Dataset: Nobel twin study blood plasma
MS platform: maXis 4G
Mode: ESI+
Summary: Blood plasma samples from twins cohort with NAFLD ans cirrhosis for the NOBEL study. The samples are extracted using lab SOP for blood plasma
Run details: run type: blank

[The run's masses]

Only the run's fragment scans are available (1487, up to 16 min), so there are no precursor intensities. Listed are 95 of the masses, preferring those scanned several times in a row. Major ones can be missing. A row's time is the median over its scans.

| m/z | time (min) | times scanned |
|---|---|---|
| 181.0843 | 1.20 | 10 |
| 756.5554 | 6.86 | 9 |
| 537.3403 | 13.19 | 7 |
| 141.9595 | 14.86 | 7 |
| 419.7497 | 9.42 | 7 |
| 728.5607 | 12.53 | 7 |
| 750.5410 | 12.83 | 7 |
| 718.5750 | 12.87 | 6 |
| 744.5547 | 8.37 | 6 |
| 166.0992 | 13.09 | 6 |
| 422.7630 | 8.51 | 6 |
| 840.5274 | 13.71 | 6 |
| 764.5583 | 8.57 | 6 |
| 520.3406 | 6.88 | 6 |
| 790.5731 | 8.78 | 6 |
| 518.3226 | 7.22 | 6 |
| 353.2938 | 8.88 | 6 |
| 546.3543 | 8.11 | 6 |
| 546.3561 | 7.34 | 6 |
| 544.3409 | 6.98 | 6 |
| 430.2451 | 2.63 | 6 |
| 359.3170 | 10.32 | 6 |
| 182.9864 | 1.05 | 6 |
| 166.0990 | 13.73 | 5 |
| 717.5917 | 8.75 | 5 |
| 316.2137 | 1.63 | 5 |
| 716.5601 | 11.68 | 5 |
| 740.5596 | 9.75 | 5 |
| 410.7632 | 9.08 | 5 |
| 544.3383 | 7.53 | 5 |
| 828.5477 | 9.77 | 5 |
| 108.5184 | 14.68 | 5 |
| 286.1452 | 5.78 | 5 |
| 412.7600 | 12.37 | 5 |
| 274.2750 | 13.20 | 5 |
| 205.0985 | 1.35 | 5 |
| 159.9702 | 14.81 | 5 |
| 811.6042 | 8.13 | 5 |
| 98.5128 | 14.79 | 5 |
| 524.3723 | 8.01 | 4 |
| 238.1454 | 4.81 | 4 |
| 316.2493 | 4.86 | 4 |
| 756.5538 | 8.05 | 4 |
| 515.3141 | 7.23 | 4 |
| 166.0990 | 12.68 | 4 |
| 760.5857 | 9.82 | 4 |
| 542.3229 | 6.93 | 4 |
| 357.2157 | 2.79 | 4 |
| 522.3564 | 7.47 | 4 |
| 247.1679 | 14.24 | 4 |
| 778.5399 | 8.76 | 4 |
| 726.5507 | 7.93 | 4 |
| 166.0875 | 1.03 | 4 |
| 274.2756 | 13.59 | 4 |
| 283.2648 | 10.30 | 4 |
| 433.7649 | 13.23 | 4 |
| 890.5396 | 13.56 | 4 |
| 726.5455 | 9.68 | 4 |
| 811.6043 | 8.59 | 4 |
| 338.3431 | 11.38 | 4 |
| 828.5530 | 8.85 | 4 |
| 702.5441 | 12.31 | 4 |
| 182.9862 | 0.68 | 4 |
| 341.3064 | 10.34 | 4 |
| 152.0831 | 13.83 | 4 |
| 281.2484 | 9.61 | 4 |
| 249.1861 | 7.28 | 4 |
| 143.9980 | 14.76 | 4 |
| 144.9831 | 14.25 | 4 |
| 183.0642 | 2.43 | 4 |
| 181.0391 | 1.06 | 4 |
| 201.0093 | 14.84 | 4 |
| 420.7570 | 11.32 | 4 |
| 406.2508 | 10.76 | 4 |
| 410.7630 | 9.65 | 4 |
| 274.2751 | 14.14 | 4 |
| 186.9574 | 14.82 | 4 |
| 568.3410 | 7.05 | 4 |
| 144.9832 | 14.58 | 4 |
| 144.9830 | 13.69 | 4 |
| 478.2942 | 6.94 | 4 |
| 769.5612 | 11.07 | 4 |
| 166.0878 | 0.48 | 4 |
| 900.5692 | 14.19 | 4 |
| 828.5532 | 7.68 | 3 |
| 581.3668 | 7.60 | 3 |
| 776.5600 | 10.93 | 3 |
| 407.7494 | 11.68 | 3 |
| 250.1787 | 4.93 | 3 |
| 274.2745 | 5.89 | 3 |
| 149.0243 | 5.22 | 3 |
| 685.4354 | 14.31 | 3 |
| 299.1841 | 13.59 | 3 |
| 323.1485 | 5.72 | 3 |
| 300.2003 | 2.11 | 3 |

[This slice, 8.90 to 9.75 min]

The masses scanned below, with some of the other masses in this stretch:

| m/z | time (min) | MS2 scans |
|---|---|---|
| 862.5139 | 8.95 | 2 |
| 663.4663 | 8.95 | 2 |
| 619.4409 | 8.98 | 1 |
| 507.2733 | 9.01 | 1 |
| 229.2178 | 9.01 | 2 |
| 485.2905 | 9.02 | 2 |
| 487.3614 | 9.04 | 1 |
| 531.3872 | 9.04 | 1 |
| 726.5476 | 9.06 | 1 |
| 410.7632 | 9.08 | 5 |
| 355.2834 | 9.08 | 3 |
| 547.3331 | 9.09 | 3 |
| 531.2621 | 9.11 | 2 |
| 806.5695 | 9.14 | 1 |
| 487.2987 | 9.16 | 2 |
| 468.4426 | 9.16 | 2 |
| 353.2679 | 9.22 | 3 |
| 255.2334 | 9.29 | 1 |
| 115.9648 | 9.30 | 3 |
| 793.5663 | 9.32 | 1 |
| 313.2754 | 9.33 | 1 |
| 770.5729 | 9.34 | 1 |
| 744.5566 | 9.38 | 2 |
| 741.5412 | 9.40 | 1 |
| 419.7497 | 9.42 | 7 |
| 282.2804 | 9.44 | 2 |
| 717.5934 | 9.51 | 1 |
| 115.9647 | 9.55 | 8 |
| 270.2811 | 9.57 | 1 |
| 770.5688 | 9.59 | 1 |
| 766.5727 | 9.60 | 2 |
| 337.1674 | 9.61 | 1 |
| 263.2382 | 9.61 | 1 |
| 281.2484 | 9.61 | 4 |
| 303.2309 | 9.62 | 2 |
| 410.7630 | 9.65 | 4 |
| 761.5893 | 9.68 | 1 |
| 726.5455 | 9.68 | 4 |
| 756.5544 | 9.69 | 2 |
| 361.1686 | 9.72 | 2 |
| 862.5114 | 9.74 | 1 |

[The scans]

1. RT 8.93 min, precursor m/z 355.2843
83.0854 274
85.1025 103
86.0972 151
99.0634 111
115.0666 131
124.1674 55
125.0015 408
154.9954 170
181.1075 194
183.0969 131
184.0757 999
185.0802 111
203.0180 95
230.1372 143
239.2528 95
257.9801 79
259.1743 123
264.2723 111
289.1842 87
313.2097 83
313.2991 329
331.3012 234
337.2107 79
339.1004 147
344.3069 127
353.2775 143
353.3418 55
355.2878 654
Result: Small ions: 86.0972 C5H12N+, 83.0854 C6H11+.

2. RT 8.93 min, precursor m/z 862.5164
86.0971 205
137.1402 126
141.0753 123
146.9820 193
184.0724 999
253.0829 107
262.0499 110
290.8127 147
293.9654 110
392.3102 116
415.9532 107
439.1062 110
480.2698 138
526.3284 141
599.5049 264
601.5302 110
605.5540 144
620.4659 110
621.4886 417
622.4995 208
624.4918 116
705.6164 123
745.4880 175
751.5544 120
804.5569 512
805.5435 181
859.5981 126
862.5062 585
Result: Small ions: 86.0971 C5H12N+.

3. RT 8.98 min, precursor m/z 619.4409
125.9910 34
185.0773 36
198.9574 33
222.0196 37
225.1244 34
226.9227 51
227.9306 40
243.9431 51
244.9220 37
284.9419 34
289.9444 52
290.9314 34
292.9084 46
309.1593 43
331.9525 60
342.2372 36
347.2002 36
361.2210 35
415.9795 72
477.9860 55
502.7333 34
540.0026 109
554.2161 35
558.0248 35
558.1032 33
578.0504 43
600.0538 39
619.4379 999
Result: Ion formula probably C31H64NaO10+. This ion alone may not settle the call.

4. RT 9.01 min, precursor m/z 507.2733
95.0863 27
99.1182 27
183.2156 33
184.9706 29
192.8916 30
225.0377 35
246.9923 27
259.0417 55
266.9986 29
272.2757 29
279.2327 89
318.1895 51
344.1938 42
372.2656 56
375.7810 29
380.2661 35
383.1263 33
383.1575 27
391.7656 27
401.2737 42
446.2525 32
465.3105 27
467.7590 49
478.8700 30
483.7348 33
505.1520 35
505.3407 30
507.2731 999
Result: Ion formula probably C29H40NaO6+. This ion alone may not settle the call.

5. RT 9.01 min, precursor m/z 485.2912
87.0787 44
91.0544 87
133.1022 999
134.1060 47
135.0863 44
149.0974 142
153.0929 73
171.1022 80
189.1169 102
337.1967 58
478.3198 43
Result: Ion formula probably C29H41O6+.

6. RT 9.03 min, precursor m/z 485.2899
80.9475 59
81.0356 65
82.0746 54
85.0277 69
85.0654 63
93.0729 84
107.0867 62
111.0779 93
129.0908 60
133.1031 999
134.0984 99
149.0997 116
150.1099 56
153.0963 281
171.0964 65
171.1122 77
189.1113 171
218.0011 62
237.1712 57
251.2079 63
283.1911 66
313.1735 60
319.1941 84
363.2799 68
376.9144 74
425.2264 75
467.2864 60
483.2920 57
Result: Ion formula probably C29H41O6+. This scan alone may not settle the call. Some main peaks are unassigned, so the spectrum may be mixed.

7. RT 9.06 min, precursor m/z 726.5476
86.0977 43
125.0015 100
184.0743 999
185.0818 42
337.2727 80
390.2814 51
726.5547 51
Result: Tentatively the lipid PE O-36:4 (C41H76NO7P, [M+H]+). (p = 0.66).
Annotated peaks:
184.0743 C5H15NO4P+
185.0818 C9H13O4+
337.2727 C21H37O3+

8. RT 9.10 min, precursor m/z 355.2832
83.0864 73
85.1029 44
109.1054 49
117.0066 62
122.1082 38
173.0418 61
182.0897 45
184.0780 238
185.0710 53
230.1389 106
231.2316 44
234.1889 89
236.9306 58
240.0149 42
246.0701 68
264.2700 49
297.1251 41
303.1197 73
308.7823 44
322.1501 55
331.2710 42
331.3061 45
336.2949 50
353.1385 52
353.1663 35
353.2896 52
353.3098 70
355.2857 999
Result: Ion formula probably C21H39O4+. This scan alone may not settle the call.

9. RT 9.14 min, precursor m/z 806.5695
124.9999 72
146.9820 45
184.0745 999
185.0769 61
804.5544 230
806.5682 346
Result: Ion formula C46H81NO8P+; adduct and structure open. This scan alone may not settle the call.

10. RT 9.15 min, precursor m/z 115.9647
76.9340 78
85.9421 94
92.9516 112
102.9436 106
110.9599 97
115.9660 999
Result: Reads as inorganic or metal-containing ion. (p = 0.65)

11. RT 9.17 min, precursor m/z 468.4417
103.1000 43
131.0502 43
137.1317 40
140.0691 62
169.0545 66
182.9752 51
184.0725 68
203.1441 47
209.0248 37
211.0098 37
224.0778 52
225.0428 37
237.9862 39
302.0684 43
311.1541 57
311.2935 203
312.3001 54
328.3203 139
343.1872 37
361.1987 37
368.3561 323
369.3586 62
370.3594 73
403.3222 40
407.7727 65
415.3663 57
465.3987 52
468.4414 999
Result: Ion formula probably C29H58NO3+.

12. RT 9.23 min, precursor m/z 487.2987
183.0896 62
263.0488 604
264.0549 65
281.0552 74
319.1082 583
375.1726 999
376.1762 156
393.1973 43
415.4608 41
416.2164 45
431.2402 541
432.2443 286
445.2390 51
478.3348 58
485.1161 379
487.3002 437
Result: C29H44O4P+; most likely C29H43O4P as [M+H]+. No structure assigned. This scan alone may not settle the call. (p = 0.79).
Annotated peaks:
319.1082 C17H20O4P+
375.1726 C21H28O4P+
432.2443 C25H37O4P+•
487.3002 C29H44O4P+ (precursor)

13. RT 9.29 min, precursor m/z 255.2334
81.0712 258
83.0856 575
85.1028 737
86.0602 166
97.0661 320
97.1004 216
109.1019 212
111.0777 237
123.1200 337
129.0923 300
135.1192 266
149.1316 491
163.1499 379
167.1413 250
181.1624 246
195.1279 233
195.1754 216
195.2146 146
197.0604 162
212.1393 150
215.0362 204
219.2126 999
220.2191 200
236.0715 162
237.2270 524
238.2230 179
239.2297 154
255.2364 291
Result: Ion formula C16H31O2+; adduct and structure open. This scan alone may not settle the call. Some main peaks are unassigned, so the spectrum may be mixed.

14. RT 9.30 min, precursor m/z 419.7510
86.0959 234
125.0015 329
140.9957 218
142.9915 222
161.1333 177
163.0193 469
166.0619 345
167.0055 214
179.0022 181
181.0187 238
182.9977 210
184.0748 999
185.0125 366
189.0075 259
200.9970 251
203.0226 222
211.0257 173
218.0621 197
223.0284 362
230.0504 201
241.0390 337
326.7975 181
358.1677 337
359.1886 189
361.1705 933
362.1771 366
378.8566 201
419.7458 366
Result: Small ions: 161.1333 C12H17+, 86.0959 C5H12N+.

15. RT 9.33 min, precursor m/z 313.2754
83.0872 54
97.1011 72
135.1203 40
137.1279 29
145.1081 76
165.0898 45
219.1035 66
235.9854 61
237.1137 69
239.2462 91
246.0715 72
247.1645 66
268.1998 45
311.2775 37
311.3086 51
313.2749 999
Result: Ion formula probably C19H37O3+. This scan alone may not settle the call.

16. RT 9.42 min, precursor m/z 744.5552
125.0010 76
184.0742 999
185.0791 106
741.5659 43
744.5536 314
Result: Ion formula C41H79NO8P+; adduct and structure open. (p = 0.98). Class: Glycerophospholipids. This scan alone may not settle the call.
Annotated peaks:
184.0742 C5H15NO4P+
744.5536 C41H79NO8P+ (precursor)

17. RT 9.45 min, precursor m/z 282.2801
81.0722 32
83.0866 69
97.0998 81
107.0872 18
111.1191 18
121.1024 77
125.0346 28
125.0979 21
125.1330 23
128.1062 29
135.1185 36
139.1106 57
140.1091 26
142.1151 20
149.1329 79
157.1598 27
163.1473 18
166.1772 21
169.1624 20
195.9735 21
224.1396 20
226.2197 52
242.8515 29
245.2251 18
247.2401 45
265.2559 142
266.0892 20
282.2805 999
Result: Ion formula C18H36NO+; adduct and structure open.

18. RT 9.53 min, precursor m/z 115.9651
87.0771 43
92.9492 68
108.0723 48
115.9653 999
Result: Reads as inorganic or metal-containing ion. This scan alone may not settle the call. (p = 0.77)

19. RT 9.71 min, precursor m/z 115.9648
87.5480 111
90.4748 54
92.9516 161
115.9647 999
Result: Reads as inorganic or metal-containing ion. This scan alone may not settle the call. (p = 0.76)

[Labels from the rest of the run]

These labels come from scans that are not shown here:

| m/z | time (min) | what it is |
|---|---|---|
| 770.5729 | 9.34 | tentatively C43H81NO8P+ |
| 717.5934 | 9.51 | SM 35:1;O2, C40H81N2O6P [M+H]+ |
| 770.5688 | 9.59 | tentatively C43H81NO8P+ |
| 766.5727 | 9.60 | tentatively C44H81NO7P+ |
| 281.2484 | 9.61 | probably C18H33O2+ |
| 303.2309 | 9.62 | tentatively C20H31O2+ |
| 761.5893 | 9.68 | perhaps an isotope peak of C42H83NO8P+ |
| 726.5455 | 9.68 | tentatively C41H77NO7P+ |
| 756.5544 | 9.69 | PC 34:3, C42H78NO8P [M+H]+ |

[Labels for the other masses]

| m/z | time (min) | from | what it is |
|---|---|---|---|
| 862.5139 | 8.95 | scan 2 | unknown |
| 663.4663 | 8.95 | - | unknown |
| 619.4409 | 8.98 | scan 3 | tentatively C31H64NaO10+ |
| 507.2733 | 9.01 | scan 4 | tentatively C29H40NaO6+ |
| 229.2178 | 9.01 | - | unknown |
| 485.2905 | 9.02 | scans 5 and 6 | tentatively C29H41O6+ |
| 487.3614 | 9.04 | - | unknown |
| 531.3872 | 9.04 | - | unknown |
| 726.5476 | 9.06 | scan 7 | tentatively PE O-36:4, C41H76NO7P [M+H]+ |
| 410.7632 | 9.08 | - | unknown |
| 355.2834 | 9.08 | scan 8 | tentatively C21H39O4+ |
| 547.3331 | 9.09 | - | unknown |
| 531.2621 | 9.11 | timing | probably [M+2Na-H]+ of the molecule that gives 487.2987 (C29H43O4P) |
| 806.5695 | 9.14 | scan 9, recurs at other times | probably C46H81NO8P+ (perhaps background, or a peak's tail) |
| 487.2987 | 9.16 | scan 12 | probably C29H43O4P [M+H]+ |
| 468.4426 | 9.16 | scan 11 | tentatively C29H58NO3+ |
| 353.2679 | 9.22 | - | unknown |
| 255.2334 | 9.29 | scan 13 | probably C16H31O2+ (the spectrum may be mixed) |
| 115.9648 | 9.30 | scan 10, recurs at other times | probably an inorganic or metal-containing ion (perhaps background, or a peak's tail) |
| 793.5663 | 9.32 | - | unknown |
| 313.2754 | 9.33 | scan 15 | tentatively C19H37O3+ |
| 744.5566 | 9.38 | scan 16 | probably C41H79NO8P+ |
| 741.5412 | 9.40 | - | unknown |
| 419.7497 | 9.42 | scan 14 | unknown |
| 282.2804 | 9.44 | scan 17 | probably C18H36NO+ |
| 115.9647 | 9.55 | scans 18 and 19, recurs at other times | probably an inorganic or metal-containing ion (perhaps background, or a peak's tail) |
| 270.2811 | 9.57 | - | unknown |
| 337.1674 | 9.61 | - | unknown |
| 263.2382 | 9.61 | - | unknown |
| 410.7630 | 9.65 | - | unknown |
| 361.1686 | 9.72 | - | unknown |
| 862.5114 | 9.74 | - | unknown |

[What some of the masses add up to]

- At 9.16 min, 2 masses probably come from one molecule, C29H43O4P: 487.2987 [M+H]+ and 531.2621 [M+2Na-H]+.